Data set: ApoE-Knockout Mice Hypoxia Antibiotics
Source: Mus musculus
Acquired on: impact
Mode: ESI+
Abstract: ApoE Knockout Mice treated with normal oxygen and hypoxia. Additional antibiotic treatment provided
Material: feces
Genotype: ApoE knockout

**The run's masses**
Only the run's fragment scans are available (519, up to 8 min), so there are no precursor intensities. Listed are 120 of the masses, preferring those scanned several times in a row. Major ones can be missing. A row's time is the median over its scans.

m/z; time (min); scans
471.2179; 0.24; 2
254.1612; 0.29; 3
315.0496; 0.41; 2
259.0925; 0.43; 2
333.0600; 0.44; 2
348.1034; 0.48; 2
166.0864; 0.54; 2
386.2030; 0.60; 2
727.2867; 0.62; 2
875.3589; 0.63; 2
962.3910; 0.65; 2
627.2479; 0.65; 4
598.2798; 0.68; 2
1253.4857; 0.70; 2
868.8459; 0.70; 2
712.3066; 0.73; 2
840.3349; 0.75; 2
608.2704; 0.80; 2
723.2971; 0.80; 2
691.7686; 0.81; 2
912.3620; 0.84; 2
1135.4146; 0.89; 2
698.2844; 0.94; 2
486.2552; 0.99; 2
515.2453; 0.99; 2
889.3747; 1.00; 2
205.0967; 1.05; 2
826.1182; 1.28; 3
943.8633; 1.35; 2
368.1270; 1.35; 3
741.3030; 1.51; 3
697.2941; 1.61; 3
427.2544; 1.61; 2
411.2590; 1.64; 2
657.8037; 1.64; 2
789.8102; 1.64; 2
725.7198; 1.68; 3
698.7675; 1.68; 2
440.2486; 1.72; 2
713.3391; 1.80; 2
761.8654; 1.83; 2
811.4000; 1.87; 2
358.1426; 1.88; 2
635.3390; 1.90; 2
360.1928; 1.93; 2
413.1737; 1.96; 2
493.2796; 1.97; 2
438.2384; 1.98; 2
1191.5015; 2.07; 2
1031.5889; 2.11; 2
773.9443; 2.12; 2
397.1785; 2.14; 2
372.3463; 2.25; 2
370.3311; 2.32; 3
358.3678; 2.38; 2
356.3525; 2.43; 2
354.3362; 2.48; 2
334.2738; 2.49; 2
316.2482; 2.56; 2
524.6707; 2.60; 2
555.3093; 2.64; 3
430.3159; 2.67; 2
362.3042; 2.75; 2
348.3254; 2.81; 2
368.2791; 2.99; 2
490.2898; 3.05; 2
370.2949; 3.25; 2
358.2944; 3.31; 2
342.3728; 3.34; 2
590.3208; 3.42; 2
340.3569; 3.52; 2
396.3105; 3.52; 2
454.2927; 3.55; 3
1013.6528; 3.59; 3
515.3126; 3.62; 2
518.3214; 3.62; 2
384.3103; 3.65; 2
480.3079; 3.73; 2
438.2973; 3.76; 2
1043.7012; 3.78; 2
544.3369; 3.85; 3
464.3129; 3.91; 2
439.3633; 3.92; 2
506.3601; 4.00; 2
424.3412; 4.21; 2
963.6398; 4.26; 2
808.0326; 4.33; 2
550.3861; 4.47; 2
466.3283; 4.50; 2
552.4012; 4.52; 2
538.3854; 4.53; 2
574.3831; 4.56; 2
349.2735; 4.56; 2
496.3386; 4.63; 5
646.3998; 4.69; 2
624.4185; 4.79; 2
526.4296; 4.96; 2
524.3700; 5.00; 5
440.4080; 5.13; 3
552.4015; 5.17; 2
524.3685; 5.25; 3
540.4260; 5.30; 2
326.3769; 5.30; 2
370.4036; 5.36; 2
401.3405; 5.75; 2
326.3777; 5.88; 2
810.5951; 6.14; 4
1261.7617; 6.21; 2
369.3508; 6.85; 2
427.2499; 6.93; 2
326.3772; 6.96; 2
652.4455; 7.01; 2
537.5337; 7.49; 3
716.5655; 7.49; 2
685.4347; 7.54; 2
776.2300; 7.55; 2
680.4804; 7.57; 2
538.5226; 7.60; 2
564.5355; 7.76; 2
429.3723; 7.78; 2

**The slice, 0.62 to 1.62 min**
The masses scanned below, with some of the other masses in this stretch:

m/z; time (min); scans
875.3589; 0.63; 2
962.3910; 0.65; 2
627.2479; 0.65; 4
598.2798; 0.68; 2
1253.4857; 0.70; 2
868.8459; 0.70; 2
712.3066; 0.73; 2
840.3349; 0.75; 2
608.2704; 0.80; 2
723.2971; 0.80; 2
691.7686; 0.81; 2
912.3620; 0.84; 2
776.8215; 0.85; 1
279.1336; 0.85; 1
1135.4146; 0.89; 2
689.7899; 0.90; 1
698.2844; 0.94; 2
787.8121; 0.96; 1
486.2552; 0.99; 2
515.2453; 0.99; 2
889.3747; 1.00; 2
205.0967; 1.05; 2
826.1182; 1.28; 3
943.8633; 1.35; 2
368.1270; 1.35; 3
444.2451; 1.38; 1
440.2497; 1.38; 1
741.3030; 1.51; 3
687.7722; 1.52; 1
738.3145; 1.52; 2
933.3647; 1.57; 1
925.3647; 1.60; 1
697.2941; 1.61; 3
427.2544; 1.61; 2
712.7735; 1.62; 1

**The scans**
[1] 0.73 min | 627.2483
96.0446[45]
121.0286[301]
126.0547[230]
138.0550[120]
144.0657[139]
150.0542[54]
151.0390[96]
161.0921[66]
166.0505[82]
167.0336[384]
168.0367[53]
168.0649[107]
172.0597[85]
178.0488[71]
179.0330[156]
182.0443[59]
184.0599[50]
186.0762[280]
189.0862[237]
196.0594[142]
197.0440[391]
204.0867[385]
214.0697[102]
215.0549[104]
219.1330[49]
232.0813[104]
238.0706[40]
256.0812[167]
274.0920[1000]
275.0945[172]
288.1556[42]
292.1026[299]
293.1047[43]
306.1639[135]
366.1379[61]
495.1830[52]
Fragments with one fitting formula: 144.0657 C6H10NO3+, 138.0550 C7H8NO2+.

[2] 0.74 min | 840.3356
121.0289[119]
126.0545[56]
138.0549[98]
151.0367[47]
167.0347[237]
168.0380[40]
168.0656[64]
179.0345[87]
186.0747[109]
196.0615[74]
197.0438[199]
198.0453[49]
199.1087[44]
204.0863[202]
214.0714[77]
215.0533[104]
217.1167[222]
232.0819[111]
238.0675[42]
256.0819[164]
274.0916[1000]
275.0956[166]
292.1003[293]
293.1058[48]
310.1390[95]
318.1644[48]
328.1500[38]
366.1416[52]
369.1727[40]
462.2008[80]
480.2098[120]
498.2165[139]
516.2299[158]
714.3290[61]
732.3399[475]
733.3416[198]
Neutral losses: C12H20O10 to 516.2299. Fragments with one fitting formula: 168.0656 C8H10NO3+, 138.0549 C7H8NO2+.

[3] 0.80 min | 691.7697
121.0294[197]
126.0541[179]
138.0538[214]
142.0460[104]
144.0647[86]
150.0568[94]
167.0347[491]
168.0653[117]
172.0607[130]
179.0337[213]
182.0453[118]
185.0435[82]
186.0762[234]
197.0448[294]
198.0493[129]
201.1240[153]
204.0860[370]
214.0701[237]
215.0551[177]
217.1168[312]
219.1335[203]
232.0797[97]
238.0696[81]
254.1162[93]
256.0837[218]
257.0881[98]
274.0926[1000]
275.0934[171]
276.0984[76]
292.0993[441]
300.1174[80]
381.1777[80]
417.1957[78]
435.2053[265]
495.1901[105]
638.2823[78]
Fragments with one fitting formula: 144.0647 C6H10NO3+.

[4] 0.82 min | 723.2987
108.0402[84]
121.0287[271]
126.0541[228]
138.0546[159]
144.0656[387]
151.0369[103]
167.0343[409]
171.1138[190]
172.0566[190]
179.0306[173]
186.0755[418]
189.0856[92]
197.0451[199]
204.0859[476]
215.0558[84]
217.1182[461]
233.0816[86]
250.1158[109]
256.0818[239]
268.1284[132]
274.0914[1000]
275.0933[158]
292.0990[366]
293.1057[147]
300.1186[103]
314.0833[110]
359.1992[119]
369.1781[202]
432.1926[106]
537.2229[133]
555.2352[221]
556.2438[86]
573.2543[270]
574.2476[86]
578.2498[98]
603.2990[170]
Fragments with one fitting formula: 144.0656 C6H10NO3+.

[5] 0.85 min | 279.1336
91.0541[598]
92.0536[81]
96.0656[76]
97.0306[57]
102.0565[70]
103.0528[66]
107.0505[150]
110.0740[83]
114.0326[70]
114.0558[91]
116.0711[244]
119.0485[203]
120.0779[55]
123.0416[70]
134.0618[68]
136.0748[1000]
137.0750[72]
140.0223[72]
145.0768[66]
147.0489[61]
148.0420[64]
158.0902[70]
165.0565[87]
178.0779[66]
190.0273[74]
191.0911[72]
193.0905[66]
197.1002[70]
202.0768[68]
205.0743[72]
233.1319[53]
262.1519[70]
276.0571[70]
Ion C14H19N2O4+, likely [M+H]+ of C14H18N2O4; structure open. Estimated probability 0.96.
Assigned peaks:
- 136.0748: C8H10NO+
- 119.0485: C8H7O+
- 116.0711: C5H10NO2+
- 91.0541: C7H7+

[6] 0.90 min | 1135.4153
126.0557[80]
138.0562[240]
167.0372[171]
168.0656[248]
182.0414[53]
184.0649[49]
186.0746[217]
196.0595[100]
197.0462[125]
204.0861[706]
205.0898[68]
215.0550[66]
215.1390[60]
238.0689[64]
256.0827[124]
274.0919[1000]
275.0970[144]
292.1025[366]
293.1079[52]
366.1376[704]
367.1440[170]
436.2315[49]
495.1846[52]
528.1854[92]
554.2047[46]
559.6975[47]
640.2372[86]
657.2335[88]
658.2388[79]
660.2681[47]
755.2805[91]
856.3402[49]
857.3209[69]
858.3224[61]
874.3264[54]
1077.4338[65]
Fragments with one fitting formula: 168.0656 C8H10NO3+, 126.0557 C6H8NO2+.

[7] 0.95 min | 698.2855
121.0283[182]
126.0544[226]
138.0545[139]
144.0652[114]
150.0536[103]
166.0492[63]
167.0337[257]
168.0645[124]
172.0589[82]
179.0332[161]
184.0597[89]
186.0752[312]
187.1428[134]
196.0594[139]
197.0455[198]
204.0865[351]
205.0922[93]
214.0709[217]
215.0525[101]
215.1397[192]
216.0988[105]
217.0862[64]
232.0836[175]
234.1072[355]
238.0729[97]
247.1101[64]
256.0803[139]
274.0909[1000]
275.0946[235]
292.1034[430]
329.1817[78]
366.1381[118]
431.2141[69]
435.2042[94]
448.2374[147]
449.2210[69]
Fragments with one fitting formula: 144.0652 C6H10NO3+.

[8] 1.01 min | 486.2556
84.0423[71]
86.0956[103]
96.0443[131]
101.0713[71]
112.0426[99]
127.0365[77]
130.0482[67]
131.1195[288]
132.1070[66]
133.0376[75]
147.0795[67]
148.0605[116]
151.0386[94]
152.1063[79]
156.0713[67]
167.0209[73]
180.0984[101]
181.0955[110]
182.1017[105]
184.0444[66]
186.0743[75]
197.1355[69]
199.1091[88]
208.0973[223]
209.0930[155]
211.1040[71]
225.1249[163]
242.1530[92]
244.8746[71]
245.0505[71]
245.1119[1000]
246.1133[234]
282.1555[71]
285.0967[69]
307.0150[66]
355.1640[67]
Fragments with one fitting formula: 101.0713 C4H9N2O+, 86.0956 C5H12N+.

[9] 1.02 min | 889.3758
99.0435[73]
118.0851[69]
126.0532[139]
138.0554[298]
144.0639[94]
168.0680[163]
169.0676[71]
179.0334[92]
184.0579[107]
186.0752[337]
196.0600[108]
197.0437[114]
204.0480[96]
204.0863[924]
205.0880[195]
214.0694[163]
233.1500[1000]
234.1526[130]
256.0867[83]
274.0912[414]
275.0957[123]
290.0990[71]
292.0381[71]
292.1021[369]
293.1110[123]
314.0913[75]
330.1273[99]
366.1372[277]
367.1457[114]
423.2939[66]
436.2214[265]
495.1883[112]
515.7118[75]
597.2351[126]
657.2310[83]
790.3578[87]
Ion formula probably C35H61N4O22+. Estimated probability 0.71.
Assigned peaks:
- 495.1883: C17H35O16+
- 436.2214: C25H30N3O4+
- 314.0913: C19H12N3O2+
- 293.1110: C14H17N2O5+
- 292.1021: C11H18NO8+
- 274.0912: C11H16NO7+
- 256.0867: C17H10N3+
- 233.1500: C10H21N2O4+
- 204.0863: C8H14NO5+
- 197.0437: C9H9O5+
- 196.0600: C9H10NO4+
- 186.0752: C8H12NO4+
- 179.0334: C9H7O4+
- 168.0680: C11H8N2+•
- 138.0554: C7H8NO2+
- 126.0532: C4H6N4O+•
- 118.0851: C5H12NO2+
- 99.0435: C5H7O2+

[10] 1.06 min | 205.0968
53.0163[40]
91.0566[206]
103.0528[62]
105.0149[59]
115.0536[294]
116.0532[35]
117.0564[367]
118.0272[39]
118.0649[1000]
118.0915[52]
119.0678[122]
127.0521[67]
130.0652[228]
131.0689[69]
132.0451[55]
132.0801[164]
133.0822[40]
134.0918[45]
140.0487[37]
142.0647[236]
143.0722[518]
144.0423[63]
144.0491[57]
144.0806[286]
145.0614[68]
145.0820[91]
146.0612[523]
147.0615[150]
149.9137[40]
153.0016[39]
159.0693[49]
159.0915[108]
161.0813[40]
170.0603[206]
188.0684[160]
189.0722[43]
Likely Tryptophan, NC(Cc1c[nH]c2ccccc12)C(=O)O (C11H12N2O2, [M+H]+). Estimated probability 0.71.
Candidates for C11H12N2O2 [M+H]+, with the chance of each:
- 71% Tryptophan, NC(Cc1c[nH]c2ccccc12)C(=O)O
- 29% none of these
Assigned peaks:
- 170.0603: C11H8NO+
- 159.0915: C10H11N2+ tryptophan immonium
- 144.0806: C10H10N+
- 143.0722: C10H9N+•
- 142.0647: C10H8N+
- 132.0801: C9H10N+ from *Cc1c[nH]c2ccccc12
- 132.0451: C8H6NO+
- 130.0652: C9H8N+ indolylmethyl (quinolinium)
- 118.0649: C8H8N+ from *c1c[nH]c2ccccc12
- 117.0564: C8H7N+•
- 115.0536: C9H7+

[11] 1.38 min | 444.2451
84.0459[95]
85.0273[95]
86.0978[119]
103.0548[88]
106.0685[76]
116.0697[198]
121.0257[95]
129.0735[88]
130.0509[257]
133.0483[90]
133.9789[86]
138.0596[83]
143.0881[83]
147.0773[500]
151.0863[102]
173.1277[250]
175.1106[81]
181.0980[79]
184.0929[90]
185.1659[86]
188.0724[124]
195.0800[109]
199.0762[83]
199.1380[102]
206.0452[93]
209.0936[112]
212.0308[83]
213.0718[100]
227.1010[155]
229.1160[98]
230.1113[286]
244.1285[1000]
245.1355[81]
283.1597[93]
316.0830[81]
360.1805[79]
Ion formula probably C19H34N5O7+. Estimated probability 0.56.
Assigned peaks:
- 283.1597: C9H23N4O6+
- 244.1285: C10H18N3O4+
- 213.0718: C5H13N2O7+
- 212.0308: C7H6N3O5+
- 209.0936: C13H11N3+•
- 199.0762: C13H11O2+
- 195.0800: C14H11O+
- 184.0929: C4H14N3O5+
- 175.1106: C12H15O+
- 173.1277: C8H17N2O2+
- 151.0863: C8H11N2O+
- 116.0697: C5H10NO2+
- 103.0548: C8H7+

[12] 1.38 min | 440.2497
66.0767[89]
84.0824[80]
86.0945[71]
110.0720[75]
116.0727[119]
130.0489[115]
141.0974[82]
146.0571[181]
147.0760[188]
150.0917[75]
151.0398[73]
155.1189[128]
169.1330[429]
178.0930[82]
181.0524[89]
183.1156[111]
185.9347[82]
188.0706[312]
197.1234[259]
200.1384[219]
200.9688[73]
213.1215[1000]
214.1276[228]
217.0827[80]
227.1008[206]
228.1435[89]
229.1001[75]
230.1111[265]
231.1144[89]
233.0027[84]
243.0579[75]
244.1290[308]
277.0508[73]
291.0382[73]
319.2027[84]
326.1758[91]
Fragments with one fitting formula: 150.0917 C9H12NO+, 147.0760 C5H11N2O3+, 130.0489 C5H8NO3+.

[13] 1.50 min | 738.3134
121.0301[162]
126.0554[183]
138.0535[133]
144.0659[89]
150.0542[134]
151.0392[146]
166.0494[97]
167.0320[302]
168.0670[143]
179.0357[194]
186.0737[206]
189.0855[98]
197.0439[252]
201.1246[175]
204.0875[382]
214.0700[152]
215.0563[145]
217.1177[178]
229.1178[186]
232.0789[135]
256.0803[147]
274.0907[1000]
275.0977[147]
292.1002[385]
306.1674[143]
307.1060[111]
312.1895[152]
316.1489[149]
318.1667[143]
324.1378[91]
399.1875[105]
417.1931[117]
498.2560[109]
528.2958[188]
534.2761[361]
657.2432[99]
Fragments with one fitting formula: 144.0659 C6H10NO3+, 126.0554 C6H8NO2+.

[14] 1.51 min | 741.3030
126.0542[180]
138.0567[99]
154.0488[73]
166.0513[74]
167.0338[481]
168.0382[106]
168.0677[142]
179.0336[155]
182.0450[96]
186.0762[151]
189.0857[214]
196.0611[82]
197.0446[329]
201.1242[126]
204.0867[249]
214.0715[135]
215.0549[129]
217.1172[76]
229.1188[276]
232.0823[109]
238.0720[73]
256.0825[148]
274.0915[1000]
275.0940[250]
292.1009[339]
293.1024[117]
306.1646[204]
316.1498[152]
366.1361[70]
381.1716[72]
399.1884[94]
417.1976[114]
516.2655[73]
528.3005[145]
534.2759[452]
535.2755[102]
Neutral losses: C12H20O10 to 417.1976. Formula candidates: C29H49N4O18+ 0.11.

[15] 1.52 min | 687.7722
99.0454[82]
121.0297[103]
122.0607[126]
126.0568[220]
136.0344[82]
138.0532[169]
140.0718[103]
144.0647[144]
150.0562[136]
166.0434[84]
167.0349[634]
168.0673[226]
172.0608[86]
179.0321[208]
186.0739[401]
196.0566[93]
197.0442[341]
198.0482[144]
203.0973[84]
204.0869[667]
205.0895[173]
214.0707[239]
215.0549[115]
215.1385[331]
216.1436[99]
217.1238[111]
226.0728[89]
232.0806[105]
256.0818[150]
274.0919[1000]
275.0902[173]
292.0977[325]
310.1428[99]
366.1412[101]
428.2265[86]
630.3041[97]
Fragments with one fitting formula: 144.0647 C6H10NO3+, 122.0607 C7H8NO+.

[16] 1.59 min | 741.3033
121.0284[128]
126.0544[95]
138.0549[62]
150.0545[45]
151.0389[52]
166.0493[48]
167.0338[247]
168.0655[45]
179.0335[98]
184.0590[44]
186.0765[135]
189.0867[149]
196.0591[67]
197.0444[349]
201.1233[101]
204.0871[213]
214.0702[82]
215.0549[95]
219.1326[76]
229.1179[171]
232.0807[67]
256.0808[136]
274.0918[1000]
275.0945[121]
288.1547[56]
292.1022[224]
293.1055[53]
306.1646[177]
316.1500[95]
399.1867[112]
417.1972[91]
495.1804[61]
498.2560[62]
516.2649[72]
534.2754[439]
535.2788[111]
Formula candidates: C29H49N4O18+ 0.56. If right, neutral C29H48N4O18, [M+H]+. If C29H49N4O18+: assigned product ions: 534.2754 C21H44NO14+, 516.2649 C21H42NO13+, 495.1804 C19H31N2O13+, 316.1500 C13H22N3O6+, 306.1646 C12H24N3O6+, 292.1022 C11H18NO8+, 288.1547 C12H22N3O5+, 274.0918 C11H16NO7+, 256.0808 C11H14NO6+, 232.0807 C9H14NO6+, 229.1179 C10H17N2O4+, 219.1326 C9H19N2O4+, 214.0702 C9H12NO5+, 204.0871 C8H14NO5+, 201.1233 C9H17N2O3+, 196.0591 C9H10NO4+, 189.0867 C7H13N2O4+, 186.0765 C8H12NO4+, 179.0335 C9H7O4+, 168.0655 C8H10NO3+, 167.0338 C8H7O4+, 166.0493 C8H8NO3+, 151.0389 C8H7O3+, 150.0545 C8H8NO2+, 138.0549 C7H8NO2+, 126.0544 C6H8NO2+, 121.0284 C7H5O2+.

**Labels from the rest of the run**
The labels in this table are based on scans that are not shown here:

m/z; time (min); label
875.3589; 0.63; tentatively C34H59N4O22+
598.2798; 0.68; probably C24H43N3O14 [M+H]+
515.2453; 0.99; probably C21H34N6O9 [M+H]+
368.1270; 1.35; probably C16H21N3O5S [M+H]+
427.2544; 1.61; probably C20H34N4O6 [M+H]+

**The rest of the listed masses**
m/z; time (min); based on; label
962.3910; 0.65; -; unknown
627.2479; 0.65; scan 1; unknown
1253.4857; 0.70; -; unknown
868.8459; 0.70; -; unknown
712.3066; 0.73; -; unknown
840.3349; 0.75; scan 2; unknown
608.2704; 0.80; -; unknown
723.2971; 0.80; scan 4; unknown
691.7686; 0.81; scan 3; unknown
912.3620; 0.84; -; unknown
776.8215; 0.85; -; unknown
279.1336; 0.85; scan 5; probably C14H18N2O4 [M+H]+
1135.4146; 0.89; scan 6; unknown
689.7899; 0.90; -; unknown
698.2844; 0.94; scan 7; unknown
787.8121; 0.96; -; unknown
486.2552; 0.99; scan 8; unknown
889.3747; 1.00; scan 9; tentatively C35H61N4O22+
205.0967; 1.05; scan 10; likely Tryptophan, C11H12N2O2 [M+H]+
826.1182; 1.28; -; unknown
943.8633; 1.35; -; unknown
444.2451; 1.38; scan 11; tentatively C19H34N5O7+
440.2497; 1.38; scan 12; unknown
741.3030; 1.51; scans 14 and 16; unknown
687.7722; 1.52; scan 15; unknown
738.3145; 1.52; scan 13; unknown
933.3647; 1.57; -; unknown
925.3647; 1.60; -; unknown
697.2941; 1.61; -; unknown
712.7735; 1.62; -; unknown